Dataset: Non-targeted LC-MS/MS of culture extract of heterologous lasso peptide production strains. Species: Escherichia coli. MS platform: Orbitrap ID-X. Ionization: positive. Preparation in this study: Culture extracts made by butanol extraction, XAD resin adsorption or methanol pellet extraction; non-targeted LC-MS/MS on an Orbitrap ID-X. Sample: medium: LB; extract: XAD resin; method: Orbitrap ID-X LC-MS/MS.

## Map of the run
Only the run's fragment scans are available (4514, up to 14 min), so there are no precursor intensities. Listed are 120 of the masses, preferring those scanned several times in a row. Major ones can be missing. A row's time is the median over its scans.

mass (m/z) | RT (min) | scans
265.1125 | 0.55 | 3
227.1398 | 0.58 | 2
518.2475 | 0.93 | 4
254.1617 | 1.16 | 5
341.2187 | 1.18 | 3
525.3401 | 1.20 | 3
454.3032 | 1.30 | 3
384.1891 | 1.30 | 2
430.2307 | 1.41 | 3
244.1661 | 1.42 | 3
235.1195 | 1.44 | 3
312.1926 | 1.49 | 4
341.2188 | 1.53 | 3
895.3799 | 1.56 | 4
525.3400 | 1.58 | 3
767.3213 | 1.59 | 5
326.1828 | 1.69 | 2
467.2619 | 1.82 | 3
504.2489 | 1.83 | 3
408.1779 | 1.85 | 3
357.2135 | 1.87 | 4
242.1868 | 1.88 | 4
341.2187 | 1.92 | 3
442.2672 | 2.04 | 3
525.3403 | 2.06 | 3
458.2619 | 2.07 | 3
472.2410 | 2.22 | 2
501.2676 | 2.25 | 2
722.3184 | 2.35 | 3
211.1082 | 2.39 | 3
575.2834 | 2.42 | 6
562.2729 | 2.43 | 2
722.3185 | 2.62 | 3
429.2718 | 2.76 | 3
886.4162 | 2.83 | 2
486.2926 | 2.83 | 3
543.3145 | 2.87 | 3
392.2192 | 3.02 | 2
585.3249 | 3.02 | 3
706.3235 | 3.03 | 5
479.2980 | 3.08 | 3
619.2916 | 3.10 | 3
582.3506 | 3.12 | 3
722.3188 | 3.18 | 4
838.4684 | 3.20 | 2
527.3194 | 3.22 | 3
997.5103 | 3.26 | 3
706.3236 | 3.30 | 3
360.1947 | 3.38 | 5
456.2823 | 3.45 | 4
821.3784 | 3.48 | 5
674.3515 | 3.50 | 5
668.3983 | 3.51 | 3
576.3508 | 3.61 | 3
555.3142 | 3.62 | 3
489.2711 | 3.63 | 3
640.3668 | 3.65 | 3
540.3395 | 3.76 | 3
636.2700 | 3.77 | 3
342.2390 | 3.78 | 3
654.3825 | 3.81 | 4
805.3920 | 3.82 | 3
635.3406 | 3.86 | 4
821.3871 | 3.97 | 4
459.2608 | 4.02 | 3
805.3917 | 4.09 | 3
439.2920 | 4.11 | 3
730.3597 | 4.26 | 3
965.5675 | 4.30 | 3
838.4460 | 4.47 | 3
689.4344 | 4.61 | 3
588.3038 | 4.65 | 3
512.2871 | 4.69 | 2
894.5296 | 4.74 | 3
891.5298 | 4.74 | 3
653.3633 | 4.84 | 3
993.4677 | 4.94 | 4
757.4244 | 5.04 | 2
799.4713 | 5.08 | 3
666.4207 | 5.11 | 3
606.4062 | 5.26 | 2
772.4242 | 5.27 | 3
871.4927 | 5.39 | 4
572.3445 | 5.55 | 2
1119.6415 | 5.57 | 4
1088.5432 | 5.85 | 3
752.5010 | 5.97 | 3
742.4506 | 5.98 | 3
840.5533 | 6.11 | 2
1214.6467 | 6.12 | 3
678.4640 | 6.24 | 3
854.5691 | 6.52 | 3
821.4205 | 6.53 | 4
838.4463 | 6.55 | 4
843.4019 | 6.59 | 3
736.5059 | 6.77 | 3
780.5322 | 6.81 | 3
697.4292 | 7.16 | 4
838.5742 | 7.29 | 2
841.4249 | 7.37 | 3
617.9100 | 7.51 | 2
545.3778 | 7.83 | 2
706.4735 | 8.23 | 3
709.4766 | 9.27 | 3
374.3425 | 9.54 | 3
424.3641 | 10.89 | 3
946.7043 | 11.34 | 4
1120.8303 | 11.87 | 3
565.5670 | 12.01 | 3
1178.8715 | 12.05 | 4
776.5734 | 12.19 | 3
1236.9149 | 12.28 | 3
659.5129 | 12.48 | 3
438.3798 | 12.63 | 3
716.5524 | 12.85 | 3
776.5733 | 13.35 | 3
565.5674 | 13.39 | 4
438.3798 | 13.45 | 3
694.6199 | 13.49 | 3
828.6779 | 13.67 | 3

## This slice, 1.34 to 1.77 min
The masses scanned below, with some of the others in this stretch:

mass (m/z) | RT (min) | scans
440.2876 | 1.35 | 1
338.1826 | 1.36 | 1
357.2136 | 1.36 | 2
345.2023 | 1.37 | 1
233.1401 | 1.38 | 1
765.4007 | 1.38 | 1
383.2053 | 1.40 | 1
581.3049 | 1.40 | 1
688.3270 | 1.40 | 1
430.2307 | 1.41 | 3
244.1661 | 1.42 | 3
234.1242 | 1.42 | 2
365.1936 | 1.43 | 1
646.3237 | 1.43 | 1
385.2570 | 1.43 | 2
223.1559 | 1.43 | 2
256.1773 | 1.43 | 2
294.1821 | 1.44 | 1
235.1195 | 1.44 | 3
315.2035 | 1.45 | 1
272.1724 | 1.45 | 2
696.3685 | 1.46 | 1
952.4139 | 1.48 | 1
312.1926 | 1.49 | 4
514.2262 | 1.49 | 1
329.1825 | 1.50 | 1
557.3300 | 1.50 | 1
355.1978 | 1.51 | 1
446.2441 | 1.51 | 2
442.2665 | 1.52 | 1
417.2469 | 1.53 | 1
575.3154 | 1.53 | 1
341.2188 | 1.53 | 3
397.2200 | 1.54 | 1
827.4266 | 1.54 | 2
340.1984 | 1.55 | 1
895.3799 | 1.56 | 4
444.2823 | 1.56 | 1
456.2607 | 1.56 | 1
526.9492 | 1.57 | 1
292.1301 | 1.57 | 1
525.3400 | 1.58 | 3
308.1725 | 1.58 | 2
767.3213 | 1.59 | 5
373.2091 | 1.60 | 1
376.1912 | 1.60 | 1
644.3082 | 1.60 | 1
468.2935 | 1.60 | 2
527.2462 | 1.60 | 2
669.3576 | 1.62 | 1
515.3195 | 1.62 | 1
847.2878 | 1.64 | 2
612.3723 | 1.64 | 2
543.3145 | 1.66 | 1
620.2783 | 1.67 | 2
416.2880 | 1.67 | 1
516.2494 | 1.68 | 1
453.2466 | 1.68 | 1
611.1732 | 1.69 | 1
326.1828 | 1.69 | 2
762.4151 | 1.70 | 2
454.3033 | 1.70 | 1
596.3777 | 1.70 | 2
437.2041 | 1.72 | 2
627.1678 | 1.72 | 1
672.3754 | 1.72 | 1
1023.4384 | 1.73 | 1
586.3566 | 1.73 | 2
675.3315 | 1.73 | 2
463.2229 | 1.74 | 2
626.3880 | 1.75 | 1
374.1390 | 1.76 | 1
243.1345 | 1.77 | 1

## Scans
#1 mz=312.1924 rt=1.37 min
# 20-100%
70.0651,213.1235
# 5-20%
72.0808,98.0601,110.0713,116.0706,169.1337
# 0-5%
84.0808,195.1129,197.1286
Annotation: C15H25N3O4, seen as [M+H]+. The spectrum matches Val-pro-pro, C(C)(C)C(N)C(=O)N1CCCC1C(=O)N1CCCC1C(=O)O (MSI level 2). (Organic Polymers / Polypeptides).
Annotated peaks:
  213.1235 = C10H17N2O3+ (C5H9NO lost)
  197.1286 = C10H17N2O2+ (C5H9NO2 lost)
  169.1337 = C9H17N2O+ (C6H9NO3 lost)
  116.0706 = C5H10NO2+ (C10H16N2O2 lost)
  72.0808 = C4H10N+ valine immonium
  70.0651 = C4H8N+ pyrrolinium (proline/pyrrolidine immonium)

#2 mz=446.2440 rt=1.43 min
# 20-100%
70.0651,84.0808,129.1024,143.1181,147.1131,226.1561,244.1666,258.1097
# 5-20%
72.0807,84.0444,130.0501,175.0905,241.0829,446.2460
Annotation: Ion C19H36N5O5S+, likely [M+H]+ of C19H35N5O5S; structure open.
Annotated peaks:
  446.2460 = C19H36N5O5S+ (precursor)
  258.1097 = C10H16N3O5+ (C9H20N2S lost)
  244.1666 = C11H22N3O3+
  241.0829 = C10H13N2O5+
  226.1561 = C11H20N3O2+
  175.0905 = C7H15N2OS+
  147.1131 = C6H15N2O2+
  143.1181 = C7H15N2O+
  130.0501 = C5H8NO3+
  129.1024 = C6H13N2O+
  84.0808 = C5H10N+
  84.0444 = C4H6NO+
  72.0807 = C4H10N+
  70.0651 = C4H8N+
Possible structures for C19H35N5O5S [M+H]+ (probability):
  0.07 CSCCC(N)C(=O)NC(C)C(=O)N1CCCC1C(=O)NC(CCCCN)C(=O)O (in silico)
  0.03 CSCCC(NC(=O)C(C)N)C(=O)N1CCCC1C(=O)NC(CCCCN)C(=O)O (in silico)
  0.90 none of these

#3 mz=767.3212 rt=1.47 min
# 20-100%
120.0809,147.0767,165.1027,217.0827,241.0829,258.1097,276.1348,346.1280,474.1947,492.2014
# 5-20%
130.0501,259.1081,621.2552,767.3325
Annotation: Ion C32H47N8O14+, likely [M+H]+ of C32H46N8O14; structure open. Likely class: Polypeptides.
Annotated peaks:
  346.1280 = C18H20NO6+
  276.1348 = C14H18N3O3+
  259.1081 = C14H15N2O3+
  165.1027 = C9H13N2O+
  147.0767 = C5H11N2O3+
  130.0501 = C5H8NO3+
  120.0809 = C8H10N+
Possible structures for C32H46N8O14 [M+H]+ (probability):
  0.48 NC(=O)CCC(NC(=O)C(CCC(=O)O)NC(=O)C(CCC(=O)O)NC(=O)C(CO)NC(=O)C(CCC(N)=O)NC(=O)C(N)Cc1ccccc1)C(=O)O
  0.52 none of these

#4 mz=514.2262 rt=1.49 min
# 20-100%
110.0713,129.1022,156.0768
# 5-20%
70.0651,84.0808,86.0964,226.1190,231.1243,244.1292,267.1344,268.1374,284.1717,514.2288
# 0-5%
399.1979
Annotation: Ion C20H32N7O9+, likely [M+H]+ of C20H31N7O9; structure open. Likely class: Polypeptides.
Annotated peaks:
  514.2288 = C20H32N7O9+ (precursor)
  399.1979 = C16H27N6O6+ (C4H5NO3 lost)
  244.1292 = C10H18N3O4+
  231.1243 = C12H15N4O+
  226.1190 = C10H16N3O3+
  156.0768 = C6H10N3O2+
  129.1022 = C6H13N2O+
  110.0713 = C5H8N3+
  86.0964 = C5H12N+
  84.0808 = C5H10N+
  70.0651 = C4H8N+
Possible structures for C20H31N7O9 [M+H]+ (probability):
  0.10 NCCCCC(NC(=O)C(CC(=O)O)NC(=O)C(N)CC(=O)O)C(=O)NC(Cc1cnc[nH]1)C(=O)O (in silico)
  0.90 none of these

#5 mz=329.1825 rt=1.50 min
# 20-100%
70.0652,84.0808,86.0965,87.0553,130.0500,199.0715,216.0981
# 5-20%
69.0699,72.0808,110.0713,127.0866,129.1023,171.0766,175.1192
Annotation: Ion formula C14H25N4O5+; adduct and structure open.
Annotated peaks:
  216.0981 = C8H14N3O4+ (C6H11NO lost)
  199.0715 = C8H11N2O4+ (C6H14N2O lost)
  175.1192 = C6H15N4O2+ (C8H10O3 lost)
  171.0766 = C7H11N2O3+ (C7H14N2O2 lost)
  130.0500 = C5H8NO3+ (C9H17N3O2 lost)
  129.1023 = C6H13N2O+
  127.0866 = C6H11N2O+
  110.0713 = C5H8N3+
  87.0553 = C3H7N2O+
  86.0965 = C5H12N+
  84.0808 = C5H10N+
  72.0808 = C4H10N+
  70.0652 = C4H8N+
  69.0699 = C5H9+

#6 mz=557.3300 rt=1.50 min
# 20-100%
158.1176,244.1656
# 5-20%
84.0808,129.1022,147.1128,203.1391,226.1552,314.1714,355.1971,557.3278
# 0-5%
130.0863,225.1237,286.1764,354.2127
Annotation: Ion C25H45N6O8+, likely [M+H]+ of C25H44N6O8; structure open. Likely class: Polypeptides.
Annotated peaks:
  557.3278 = C25H45N6O8+ (precursor)
  355.1971 = C16H27N4O5+
  314.1714 = C14H24N3O5+
  286.1764 = C13H24N3O4+
  244.1656 = C11H22N3O3+
  226.1552 = C11H20N3O2+
  225.1237 = C11H17N2O3+
  203.1391 = C9H19N2O3+
  158.1176 = C8H16NO2+
  147.1128 = C6H15N2O2+
  129.1022 = C6H13N2O+
  84.0808 = C5H10N+

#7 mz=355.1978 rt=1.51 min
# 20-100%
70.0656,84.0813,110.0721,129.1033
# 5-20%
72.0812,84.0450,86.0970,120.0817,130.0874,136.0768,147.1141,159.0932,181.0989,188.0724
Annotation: Ion C16H27N4O5+, likely [M+H]+ of C16H26N4O5; structure open.
Annotated peaks:
  129.1033 = C6H13N2O+
  120.0817 = C8H10N+
  110.0721 = C5H8N3+
  86.0970 = C5H12N+
  84.0813 = C5H10N+
  84.0450 = C4H6NO+
  72.0812 = C4H10N+
  70.0656 = C4H8N+

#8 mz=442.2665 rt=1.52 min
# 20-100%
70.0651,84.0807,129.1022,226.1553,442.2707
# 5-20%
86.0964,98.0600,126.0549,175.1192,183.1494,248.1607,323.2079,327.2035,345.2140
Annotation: Ion C20H36N5O6+, likely [M+H]+ of C20H35N5O6; structure open. Likely class: Polypeptides.
Annotated peaks:
  442.2707 = C20H36N5O6+ (precursor)
  345.2140 = C15H29N4O5+ (C5H7NO lost)
  327.2035 = C15H27N4O4+ (C5H9NO2 lost)
  323.2079 = C16H27N4O3+ (C4H9NO3 lost)
  248.1607 = C10H22N3O4+ (C10H14N2O2 lost)
  226.1553 = C11H20N3O2+
  183.1494 = C10H19N2O+
  175.1192 = C6H15N4O2+
  129.1022 = C6H13N2O+
  126.0549 = C6H8NO2+
  98.0600 = C5H8NO+
  86.0964 = C5H12N+
  84.0807 = C5H10N+
  70.0651 = C4H8N+
Possible structures for C20H35N5O6 [M+H]+ (probability):
  0.21 CC(O)C(NC(=O)C(CCCCN)NC(=O)C1CCCN1C(=O)C1CCCN1)C(=O)O (in silico)
  0.79 none of these

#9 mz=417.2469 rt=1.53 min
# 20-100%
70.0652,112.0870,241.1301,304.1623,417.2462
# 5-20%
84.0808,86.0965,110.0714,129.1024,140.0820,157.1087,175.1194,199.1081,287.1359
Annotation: Ion C17H33N6O6+, likely [M+H]+ of C17H32N6O6; structure open.
Annotated peaks:
  417.2462 = C17H33N6O6+ (precursor)
  304.1623 = C11H22N5O5+ (C6H11NO lost)
  287.1359 = C11H19N4O5+ (C6H14N2O lost)
  241.1301 = C10H17N4O3+ (C7H16N2O3 lost)
  199.1081 = C9H15N2O3+
  175.1194 = C6H15N4O2+
  157.1087 = C6H13N4O+
  140.0820 = C6H10N3O+
  129.1024 = C6H13N2O+
  112.0870 = C5H10N3+
  110.0714 = C5H8N3+
  86.0965 = C5H12N+
  84.0808 = C5H10N+
  70.0652 = C4H8N+

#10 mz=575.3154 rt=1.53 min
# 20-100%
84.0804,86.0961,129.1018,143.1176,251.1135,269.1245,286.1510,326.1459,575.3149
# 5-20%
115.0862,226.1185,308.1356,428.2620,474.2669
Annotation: Ion C23H43N8O9+, likely [M+H]+ of C23H42N8O9; structure open. Likely class: Polypeptides.
Annotated peaks:
  575.3149 = C23H43N8O9+ (precursor)
  474.2669 = C19H36N7O7+ (C4H7NO2 lost)
  226.1185 = C10H16N3O3+
  143.1176 = C7H15N2O+
  129.1018 = C6H13N2O+
  115.0862 = C5H11N2O+
  86.0961 = C5H12N+
  84.0804 = C5H10N+

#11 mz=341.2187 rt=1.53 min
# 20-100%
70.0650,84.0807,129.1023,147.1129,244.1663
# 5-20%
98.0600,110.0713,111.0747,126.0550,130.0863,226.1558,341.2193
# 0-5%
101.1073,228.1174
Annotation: Putatively prolylprolyllysine (C16H28N4O4, [M+H]+): NCCCCC(NC(=O)C1CCCN1C(=O)C1CCCN1)C(=O)O. Belongs to Organic Polymers / Polypeptides.
Annotated peaks:
  341.2193 = C16H29N4O4+ (precursor)
  244.1663 = C11H22N3O3+ (C5H7NO lost)
  226.1558 = C11H20N3O2+ (C5H9NO2 lost)
  147.1129 = C6H15N2O2+ (C10H14N2O2 lost)
  130.0863 = C6H12NO2+
  129.1023 = C6H13N2O+
  126.0550 = C6H8NO2+
  110.0713 = C5H8N3+
  101.1073 = C5H13N2+
  98.0600 = C5H8NO+
  84.0807 = C5H10N+
  70.0650 = C4H8N+ pyrrolinium (proline/pyrrolidine immonium)

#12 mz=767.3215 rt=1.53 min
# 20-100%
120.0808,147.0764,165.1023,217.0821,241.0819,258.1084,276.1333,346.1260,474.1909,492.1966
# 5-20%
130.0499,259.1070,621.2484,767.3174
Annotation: Ion C32H47N8O14+, likely [M+H]+ of C32H46N8O14; structure open. Likely class: Polypeptides.
Annotated peaks:
  767.3174 = C32H47N8O14+ (precursor)
  621.2484 = C22H37N8O13+ (C10H10O lost)
  259.1070 = C14H15N2O3+
  258.1084 = C10H16N3O5+
  241.0819 = C10H13N2O5+
  217.0821 = C8H13N2O5+
  165.1023 = C9H13N2O+
  147.0764 = C5H11N2O3+
  130.0499 = C5H8NO3+
  120.0808 = C8H10N+
Possible structures for C32H46N8O14 [M+H]+ (probability):
  0.48 NC(=O)CCC(NC(=O)C(CCC(=O)O)NC(=O)C(CCC(=O)O)NC(=O)C(CO)NC(=O)C(CCC(N)=O)NC(=O)C(N)Cc1ccccc1)C(=O)O
  0.52 none of these

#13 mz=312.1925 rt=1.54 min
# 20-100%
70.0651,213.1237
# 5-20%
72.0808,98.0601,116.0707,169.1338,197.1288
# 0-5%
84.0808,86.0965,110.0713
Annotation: [M+H]+ of Val-pro-pro (C15H25N3O4); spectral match. CC(C)C(N)C(=O)N1CCCC1C(=O)N1CCCC1C(=O)O. Class: Organic Polymers > Polypeptides.
Annotated peaks:
  213.1237 = C10H17N2O3+ (C5H9NO lost)
  197.1288 = C10H17N2O2+ (C5H9NO2 lost)
  169.1338 = C9H17N2O+ (C6H9NO3 lost)
  116.0707 = C5H10NO2+ (C10H16N2O2 lost)
  72.0808 = C4H10N+ valine immonium
  70.0651 = C4H8N+ pyrrolinium (proline/pyrrolidine immonium)

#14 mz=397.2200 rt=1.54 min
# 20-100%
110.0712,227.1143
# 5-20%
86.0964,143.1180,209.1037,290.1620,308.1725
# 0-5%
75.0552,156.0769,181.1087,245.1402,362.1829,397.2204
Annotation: Ion C17H29N6O5+, likely [M+H]+ of C17H28N6O5; structure open. Likely class: Polypeptides.
Annotated peaks:
  397.2204 = C17H29N6O5+ (precursor)
  308.1725 = C14H22N5O3+ (C3H7NO2 lost)
  290.1620 = C14H20N5O2+ (C3H9NO3 lost)
  227.1143 = C9H15N4O3+ (C8H14N2O2 lost)
  209.1037 = C9H13N4O2+ (C8H16N2O3 lost)
  156.0769 = C6H10N3O2+
  143.1180 = C7H15N2O+
  110.0712 = C5H8N3+
  86.0964 = C5H12N+
Possible structures for C17H28N6O5 [M+H]+ (probability):
  0.12 CC(C)CC(NC(=O)CN)C(=O)NC(Cc1cnc[nH]1)C(=O)NC(C)C(=O)O (in silico)
  0.10 CCC(C)C(NC(=O)CN)C(=O)NC(Cc1cnc[nH]1)C(=O)NC(C)C(=O)O (in silico)
  0.78 none of these

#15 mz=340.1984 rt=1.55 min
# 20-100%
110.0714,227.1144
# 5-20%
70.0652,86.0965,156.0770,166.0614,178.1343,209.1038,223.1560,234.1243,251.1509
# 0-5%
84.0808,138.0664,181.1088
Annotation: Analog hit: Histidinyl-Isoleucine | CCC(C)C(NC(=O)C(N)Cc1cnc[nH]1)C(=O)O | [M+H]+ | delta +71.0371 | +C3H5NO. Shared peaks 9, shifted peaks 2. Formula C15H25N5O4, [M+H]+. Probably an alanine-size residue added; the site is not known. Treat the relationship as a lead only.
Annotated peaks:
  251.1509 = C12H19N4O2+ (C3H7NO2 lost)
  227.1144 = C9H15N4O3+ (C6H11NO lost)
  223.1560 = C11H19N4O+ (C4H7NO3 lost)
  209.1038 = C9H13N4O2+ (C6H13NO2 lost)
  181.1088 = C8H13N4O+ (C7H13NO3 lost)
  178.1343 = C10H16N3+ (C5H10N2O4 lost)
  166.0614 = C7H8N3O2+ (C8H18N2O2 lost)
  156.0770 = C6H10N3O2+ (C9H16N2O2 lost)
  138.0664 = C6H8N3O+
  110.0714 = C5H8N3+
  86.0965 = C5H12N+
  84.0808 = C5H10N+
  70.0652 = C4H8N+

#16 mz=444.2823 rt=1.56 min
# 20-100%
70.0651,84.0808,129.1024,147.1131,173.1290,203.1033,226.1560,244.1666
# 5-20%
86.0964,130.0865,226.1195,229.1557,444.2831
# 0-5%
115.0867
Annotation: Ion C20H38N5O6+, likely [M+H]+ of C20H37N5O6; structure open. Likely class: Polypeptides.
Annotated peaks:
  444.2831 = C20H38N5O6+ (precursor)
  244.1666 = C11H22N3O3+
  229.1557 = C11H21N2O3+
  226.1560 = C11H20N3O2+
  226.1195 = C10H16N3O3+
  203.1033 = C8H15N2O4+
  173.1290 = C8H17N2O2+
  147.1131 = C6H15N2O2+
  130.0865 = C6H12NO2+
  129.1024 = C6H13N2O+
  115.0867 = C5H11N2O+
  86.0964 = C5H12N+
  84.0808 = C5H10N+
  70.0651 = C4H8N+

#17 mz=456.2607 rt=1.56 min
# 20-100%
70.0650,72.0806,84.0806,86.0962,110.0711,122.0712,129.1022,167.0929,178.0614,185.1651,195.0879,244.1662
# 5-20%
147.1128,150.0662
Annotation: Small ions: 167.0929 C7H11N4O+, 147.1128 C6H15N2O2+, 129.1022 C6H13N2O+, 122.0712 C6H8N3+, 110.0711 C5H8N3+, 86.0962 C5H12N+, 84.0806 C5H10N+, 72.0806 C4H10N+, 70.0650 C4H8N+. Often a marker: 110.0711 (histidine immonium), 86.0962 (leucine or isoleucine immonium), 84.0806 (lysine or pipecolate immonium); isomers are possible. Formula candidates: C24H34N5O4+, score 0.10. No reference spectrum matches.

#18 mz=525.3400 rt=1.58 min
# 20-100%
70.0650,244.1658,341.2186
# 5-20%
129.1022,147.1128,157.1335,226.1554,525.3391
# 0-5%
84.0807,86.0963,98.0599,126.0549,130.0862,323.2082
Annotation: Ion C25H45N6O6+, likely [M+H]+ of C25H44N6O6; structure open. Likely class: Polypeptides.
Annotated peaks:
  525.3391 = C25H45N6O6+ (precursor)
  341.2186 = C16H29N4O4+ (C9H16N2O2 lost)
  323.2082 = C16H27N4O3+
  244.1658 = C11H22N3O3+
  226.1554 = C11H20N3O2+
  157.1335 = C8H17N2O+
  147.1128 = C6H15N2O2+
  129.1022 = C6H13N2O+
  70.0650 = C4H8N+
Possible structures for C25H44N6O6 [M+H]+ (probability):
  0.15 CCC(C)C(NC(=O)C(C)N)C(=O)N1CCCC1C(=O)N1CCCC1C(=O)NC(CCCCN)C(=O)O (in silico)
  0.09 CC(C)CC(NC(=O)C(C)N)C(=O)N1CCCC1C(=O)N1CCCC1C(=O)NC(CCCCN)C(=O)O (in silico)
  0.76 none of these

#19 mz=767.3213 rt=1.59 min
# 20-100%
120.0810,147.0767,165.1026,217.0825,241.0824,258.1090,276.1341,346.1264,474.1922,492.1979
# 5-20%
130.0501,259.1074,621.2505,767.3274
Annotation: Ion C32H47N8O14+, likely [M+H]+ of C32H46N8O14; structure open. Likely class: Polypeptides.
Annotated peaks:
  767.3274 = C32H47N8O14+ (precursor)
  492.1979 = C23H30N3O9+
  474.1922 = C16H32N3O13+
  346.1264 = C14H16N7O4+
  276.1341 = C14H18N3O3+
  259.1074 = C14H15N2O3+
  165.1026 = C9H13N2O+
  147.0767 = C5H11N2O3+
  130.0501 = C5H8NO3+
  120.0810 = C8H10N+
Possible structures for C32H46N8O14 [M+H]+ (probability):
  0.48 NC(=O)CCC(NC(=O)C(CCC(=O)O)NC(=O)C(CCC(=O)O)NC(=O)C(CO)NC(=O)C(CCC(N)=O)NC(=O)C(N)Cc1ccccc1)C(=O)O
  0.52 none of these

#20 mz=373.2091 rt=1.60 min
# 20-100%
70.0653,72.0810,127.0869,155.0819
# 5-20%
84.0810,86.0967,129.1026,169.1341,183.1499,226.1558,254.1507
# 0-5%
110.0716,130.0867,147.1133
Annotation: Ion C16H29N4O6+, likely [M+H]+ of C16H28N4O6; structure open.
Annotated peaks:
  254.1507 = C12H20N3O3+ (C4H9NO3 lost)
  226.1558 = C11H20N3O2+ (C5H9NO4 lost)
  183.1499 = C10H19N2O+ (C6H10N2O5 lost)
  169.1341 = C9H17N2O+
  155.0819 = C7H11N2O2+
  129.1026 = C6H13N2O+
  127.0869 = C6H11N2O+
  110.0716 = C5H8N3+
  86.0967 = C5H12N+
  84.0810 = C5H10N+
  72.0810 = C4H10N+
  70.0653 = C4H8N+

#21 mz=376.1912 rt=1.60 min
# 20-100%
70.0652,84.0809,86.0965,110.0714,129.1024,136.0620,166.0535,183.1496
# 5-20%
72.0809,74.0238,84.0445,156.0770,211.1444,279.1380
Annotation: Ion C16H30N3O5S+, likely [M+H]+ of C16H29N3O5S; structure open.
Annotated peaks:
  279.1380 = C11H23N2O4S+ (C5H7NO lost)
  211.1444 = C11H19N2O2+ (C5H11NO3S lost)
  183.1496 = C10H19N2O+ (C6H11NO4S lost)
  166.0535 = C5H12NO3S+
  156.0770 = C6H10N3O2+
  129.1024 = C6H13N2O+
  110.0714 = C5H8N3+
  86.0965 = C5H12N+
  84.0809 = C5H10N+
  84.0445 = C4H6NO+
  74.0238 = C2H4NO2+
  72.0809 = C4H10N+
  70.0652 = C4H8N+
Possible structures for C16H29N3O5S [M+H]+ (probability):
  0.09 CCC(C)C(NC(=O)C1CCCN1)C(=O)NC(CCS(C)=O)C(=O)O (in silico)
  0.04 CC(C)CC(NC(=O)C1CCCN1)C(=O)NC(CCS(C)=O)C(=O)O (in silico)
  0.87 none of these

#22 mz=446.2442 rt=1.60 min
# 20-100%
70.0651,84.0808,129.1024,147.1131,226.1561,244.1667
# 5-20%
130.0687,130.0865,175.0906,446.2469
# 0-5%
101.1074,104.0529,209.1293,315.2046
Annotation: Ion C19H36N5O5S+, likely [M+H]+ of C19H35N5O5S; structure open. Likely class: Polypeptides.
Annotated peaks:
  446.2469 = C19H36N5O5S+ (precursor)
  244.1667 = C11H22N3O3+
  226.1561 = C11H20N3O2+
  175.0906 = C7H15N2OS+
  147.1131 = C6H15N2O2+
  130.0865 = C6H12NO2+
  130.0687 = C6H12NS+
  129.1024 = C6H13N2O+
  104.0529 = C4H10NS+
  84.0808 = C5H10N+
  70.0651 = C4H8N+
Possible structures for C19H35N5O5S [M+H]+ (probability):
  0.23 CSCCC(N)C(=O)NC(C)C(=O)N1CCCC1C(=O)NC(CCCCN)C(=O)O (in silico)
  0.77 none of these

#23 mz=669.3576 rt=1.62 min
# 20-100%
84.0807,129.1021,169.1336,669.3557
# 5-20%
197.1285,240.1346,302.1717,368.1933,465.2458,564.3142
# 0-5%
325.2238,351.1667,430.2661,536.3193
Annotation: Ion C29H49N8O10+, likely [M+H]+ of C29H48N8O10; structure open. Likely class: Polypeptides.
Annotated peaks:
  669.3557 = C29H49N8O10+ (precursor)
  564.3142 = C26H42N7O7+ (C3H7NO3 lost)
  240.1346 = C11H18N3O3+
  197.1285 = C10H17N2O2+
  169.1336 = C9H17N2O+
  129.1021 = C6H13N2O+
  84.0807 = C5H10N+
Possible structures for C29H48N8O10 [M+H]+ (probability):
  0.16 CC(C)C(NC(=O)C1CCCN1C(=O)C(CCCCN)NC(=O)C(CCC(N)=O)NC(=O)C1CCC(=O)N1)C(=O)NC(CO)C(=O)O (in silico)
  0.84 none of these

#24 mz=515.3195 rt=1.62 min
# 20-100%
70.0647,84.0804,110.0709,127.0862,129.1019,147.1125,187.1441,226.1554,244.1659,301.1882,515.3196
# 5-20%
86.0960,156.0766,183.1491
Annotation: Ion C23H43N6O7+, likely [M+H]+ of C23H42N6O7; structure open. Likely class: Polypeptides.
Annotated peaks:
  515.3196 = C23H43N6O7+ (precursor)
  301.1882 = C13H25N4O4+
  244.1659 = C11H22N3O3+
  226.1554 = C11H20N3O2+
  187.1441 = C9H19N2O2+
  183.1491 = C10H19N2O+
  156.0766 = C6H10N3O2+
  147.1125 = C6H15N2O2+
  129.1019 = C6H13N2O+
  127.0862 = C6H11N2O+
  110.0709 = C5H8N3+
  86.0960 = C5H12N+
  84.0804 = C5H10N+
  70.0647 = C4H8N+

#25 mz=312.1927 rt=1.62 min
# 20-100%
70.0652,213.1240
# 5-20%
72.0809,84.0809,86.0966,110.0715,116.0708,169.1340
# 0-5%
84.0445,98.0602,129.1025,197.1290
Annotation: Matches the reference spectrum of Val-pro-pro. Formula C15H25N3O4, ion [M+H]+, structure CC(C)C(N)C(=O)N1CCCC1C(=O)N1CCCC1C(=O)O. (Organic Polymers > Polypeptides).
Annotated peaks:
  213.1240 = C10H17N2O3+ (C5H9NO lost)
  197.1290 = C10H17N2O2+ (C5H9NO2 lost)
  169.1340 = C9H17N2O+ (C6H9NO3 lost)
  116.0708 = C5H10NO2+ (C10H16N2O2 lost)
  72.0809 = C4H10N+ valine immonium
  70.0652 = C4H8N+ pyrrolinium (proline/pyrrolidine immonium)

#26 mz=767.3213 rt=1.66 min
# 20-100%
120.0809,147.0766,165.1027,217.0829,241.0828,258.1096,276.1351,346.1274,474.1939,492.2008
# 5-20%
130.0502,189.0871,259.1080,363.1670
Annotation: Ion C32H47N8O14+, likely [M+H]+ of C32H46N8O14; structure open. Likely class: Polypeptides.
Annotated peaks:
  276.1351 = C14H18N3O3+
  259.1080 = C14H15N2O3+
  189.0871 = C7H13N2O4+
  165.1027 = C9H13N2O+
  147.0766 = C5H11N2O3+
  130.0502 = C5H8NO3+
  120.0809 = C8H10N+
Possible structures for C32H46N8O14 [M+H]+ (probability):
  0.48 NC(=O)CCC(NC(=O)C(CCC(=O)O)NC(=O)C(CCC(=O)O)NC(=O)C(CO)NC(=O)C(CCC(N)=O)NC(=O)C(N)Cc1ccccc1)C(=O)O
  0.52 none of these

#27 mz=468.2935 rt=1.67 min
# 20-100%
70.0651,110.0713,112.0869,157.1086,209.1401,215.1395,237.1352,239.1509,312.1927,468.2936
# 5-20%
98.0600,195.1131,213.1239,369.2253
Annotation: Ion C21H38N7O5+, likely [M+H]+ of C21H37N7O5; structure open. Likely class: Polypeptides.
Annotated peaks:
  468.2936 = C21H38N7O5+ (precursor)
  369.2253 = C16H29N6O4+ (C5H9NO lost)
  312.1927 = C15H26N3O4+ (C6H12N4O lost)
  239.1509 = C11H19N4O2+
  237.1352 = C11H17N4O2+
  215.1395 = C10H19N2O3+
  213.1239 = C10H17N2O3+
  209.1401 = C10H17N4O+
  195.1131 = C10H15N2O2+
  157.1086 = C6H13N4O+
  112.0869 = C5H10N3+
  110.0713 = C5H8N3+
  98.0600 = C5H8NO+
  70.0651 = C4H8N+
Possible structures for C21H37N7O5 [M+H]+ (probability):
  0.21 CC(C)C(NC(=O)C1CCCN1C(=O)C1CCCN1C(=O)C(N)CCCNC(=N)N)C(=O)O (in silico)
  0.79 none of these

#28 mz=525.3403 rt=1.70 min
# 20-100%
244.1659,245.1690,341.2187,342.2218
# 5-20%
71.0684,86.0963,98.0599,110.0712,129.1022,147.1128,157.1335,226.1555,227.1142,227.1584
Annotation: Ion C25H45N6O6+, likely [M+H]+ of C25H44N6O6; structure open. Likely class: Polypeptides.
Annotated peaks:
  341.2187 = C16H29N4O4+ (C9H16N2O2 lost)
  244.1659 = C11H22N3O3+
  227.1142 = C9H15N4O3+
  226.1555 = C11H20N3O2+
  157.1335 = C8H17N2O+
  147.1128 = C6H15N2O2+
  129.1022 = C6H13N2O+
  110.0712 = C5H8N3+
  98.0599 = C5H8NO+
  86.0963 = C5H12N+
Possible structures for C25H44N6O6 [M+H]+ (probability):
  0.10 CCC(C)C(NC(=O)C(C)N)C(=O)N1CCCC1C(=O)N1CCCC1C(=O)NC(CCCCN)C(=O)O (in silico)
  0.05 CC(C)CC(NC(=O)C(C)N)C(=O)N1CCCC1C(=O)N1CCCC1C(=O)NC(CCCCN)C(=O)O (in silico)
  0.85 none of these

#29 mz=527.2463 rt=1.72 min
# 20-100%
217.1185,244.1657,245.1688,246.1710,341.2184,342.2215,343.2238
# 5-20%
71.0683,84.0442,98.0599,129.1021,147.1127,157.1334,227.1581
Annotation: Ion C22H35N6O9+, likely [M+H]+ of C22H34N6O9; structure open. Likely class: Polypeptides. This scan alone may not settle the call.
Annotated peaks:
  244.1657 = C11H22N3O3+
  217.1185 = C9H17N2O4+
  157.1334 = C8H17N2O+
  147.1127 = C6H15N2O2+
  129.1021 = C6H13N2O+
  98.0599 = C5H8NO+
  84.0442 = C4H6NO+
Possible structures for C22H34N6O9 [M+H]+ (probability):
  0.16 CC(NC(=O)C1CCC(=O)N1)C(=O)NC(CCC(N)=O)C(=O)N1CCCC1C(=O)NC(C(=O)O)C(C)O (in silico)
  0.84 none of these

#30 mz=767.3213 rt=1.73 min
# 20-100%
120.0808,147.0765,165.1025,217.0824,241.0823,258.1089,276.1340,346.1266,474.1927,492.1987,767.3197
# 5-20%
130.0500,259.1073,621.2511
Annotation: Ion C32H47N8O14+, likely [M+H]+ of C32H46N8O14; structure open. Likely class: Polypeptides.
Annotated peaks:
  767.3197 = C32H47N8O14+ (precursor)
  621.2511 = C27H37N6O11+ (C5H10N2O3 lost)
  492.1987 = C23H30N3O9+
  346.1266 = C14H16N7O4+
  276.1340 = C14H18N3O3+
  259.1073 = C14H15N2O3+
  165.1025 = C9H13N2O+
  147.0765 = C5H11N2O3+
  130.0500 = C5H8NO3+
  120.0808 = C8H10N+
Possible structures for C32H46N8O14 [M+H]+ (probability):
  0.48 NC(=O)CCC(NC(=O)C(CCC(=O)O)NC(=O)C(CCC(=O)O)NC(=O)C(CO)NC(=O)C(CCC(N)=O)NC(=O)C(N)Cc1ccccc1)C(=O)O
  0.52 none of these

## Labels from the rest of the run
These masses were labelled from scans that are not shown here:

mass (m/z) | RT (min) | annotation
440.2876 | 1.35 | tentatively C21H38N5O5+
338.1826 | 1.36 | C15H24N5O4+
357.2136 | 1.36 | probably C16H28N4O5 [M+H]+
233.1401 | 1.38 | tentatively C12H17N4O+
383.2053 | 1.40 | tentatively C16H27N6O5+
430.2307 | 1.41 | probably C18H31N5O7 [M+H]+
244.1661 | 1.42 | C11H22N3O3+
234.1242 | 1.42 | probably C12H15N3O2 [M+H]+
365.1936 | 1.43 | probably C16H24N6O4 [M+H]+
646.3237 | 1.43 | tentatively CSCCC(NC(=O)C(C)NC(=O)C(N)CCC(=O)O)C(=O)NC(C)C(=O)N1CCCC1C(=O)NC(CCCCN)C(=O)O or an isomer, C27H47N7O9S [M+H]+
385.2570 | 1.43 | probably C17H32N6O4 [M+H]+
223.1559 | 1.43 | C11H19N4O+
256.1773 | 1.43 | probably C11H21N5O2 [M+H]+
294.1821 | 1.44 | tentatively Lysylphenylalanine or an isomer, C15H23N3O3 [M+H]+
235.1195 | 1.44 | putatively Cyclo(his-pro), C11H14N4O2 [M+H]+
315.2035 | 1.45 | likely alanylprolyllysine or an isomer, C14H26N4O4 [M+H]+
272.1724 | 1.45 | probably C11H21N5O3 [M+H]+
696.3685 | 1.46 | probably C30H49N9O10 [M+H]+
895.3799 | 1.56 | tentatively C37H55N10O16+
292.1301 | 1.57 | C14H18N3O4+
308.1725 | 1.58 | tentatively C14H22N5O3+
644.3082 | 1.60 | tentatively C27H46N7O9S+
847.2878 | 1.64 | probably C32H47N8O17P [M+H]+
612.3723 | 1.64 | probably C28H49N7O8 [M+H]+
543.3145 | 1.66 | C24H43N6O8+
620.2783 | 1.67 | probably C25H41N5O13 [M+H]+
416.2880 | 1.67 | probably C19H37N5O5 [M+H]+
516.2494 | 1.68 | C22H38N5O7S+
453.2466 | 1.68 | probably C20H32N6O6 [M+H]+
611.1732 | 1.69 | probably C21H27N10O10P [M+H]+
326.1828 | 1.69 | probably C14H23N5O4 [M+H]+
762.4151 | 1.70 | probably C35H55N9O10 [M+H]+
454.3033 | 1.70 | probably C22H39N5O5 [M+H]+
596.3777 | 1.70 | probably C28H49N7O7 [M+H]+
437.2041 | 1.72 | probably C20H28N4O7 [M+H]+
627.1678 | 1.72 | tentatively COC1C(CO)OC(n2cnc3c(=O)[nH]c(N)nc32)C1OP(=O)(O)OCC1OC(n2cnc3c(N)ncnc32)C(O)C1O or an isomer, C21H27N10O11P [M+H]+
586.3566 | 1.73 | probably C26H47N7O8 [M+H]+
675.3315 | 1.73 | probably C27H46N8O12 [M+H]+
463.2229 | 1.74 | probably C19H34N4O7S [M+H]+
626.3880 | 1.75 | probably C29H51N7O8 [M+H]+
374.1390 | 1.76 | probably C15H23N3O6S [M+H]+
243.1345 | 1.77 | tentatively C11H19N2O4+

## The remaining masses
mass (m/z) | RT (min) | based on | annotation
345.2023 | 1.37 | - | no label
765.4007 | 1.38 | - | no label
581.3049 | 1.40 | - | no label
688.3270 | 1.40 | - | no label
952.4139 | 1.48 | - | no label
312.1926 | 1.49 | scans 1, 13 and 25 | putatively Val-pro-pro, C15H25N3O4 [M+H]+
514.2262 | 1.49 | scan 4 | probably C20H31N7O9 [M+H]+
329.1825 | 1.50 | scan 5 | C14H25N4O5+
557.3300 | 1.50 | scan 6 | probably C25H44N6O8 [M+H]+
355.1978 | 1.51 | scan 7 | probably C16H26N4O5 [M+H]+
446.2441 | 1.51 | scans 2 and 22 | probably C19H35N5O5S [M+H]+
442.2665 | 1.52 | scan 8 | probably C20H35N5O6 [M+H]+
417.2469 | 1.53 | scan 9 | probably C17H32N6O6 [M+H]+
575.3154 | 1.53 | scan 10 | probably C23H42N8O9 [M+H]+
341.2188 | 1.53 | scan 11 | putatively prolylprolyllysine, C16H28N4O4 [M+H]+
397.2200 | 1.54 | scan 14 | probably C17H28N6O5 [M+H]+
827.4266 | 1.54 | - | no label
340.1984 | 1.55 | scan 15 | probably C15H25N5O4 [M+H]+
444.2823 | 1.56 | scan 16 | probably C20H37N5O6 [M+H]+
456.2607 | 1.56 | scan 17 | no label
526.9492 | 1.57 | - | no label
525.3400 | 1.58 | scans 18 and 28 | probably C25H44N6O6 [M+H]+
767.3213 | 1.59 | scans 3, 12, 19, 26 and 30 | probably C32H46N8O14 [M+H]+
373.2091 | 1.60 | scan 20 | probably C16H28N4O6 [M+H]+
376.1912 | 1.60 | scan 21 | probably C16H29N3O5S [M+H]+
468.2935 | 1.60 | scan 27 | probably C21H37N7O5 [M+H]+
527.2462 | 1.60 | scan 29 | probably C22H34N6O9 [M+H]+
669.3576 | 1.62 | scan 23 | probably C29H48N8O10 [M+H]+
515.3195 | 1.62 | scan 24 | probably C23H42N6O7 [M+H]+
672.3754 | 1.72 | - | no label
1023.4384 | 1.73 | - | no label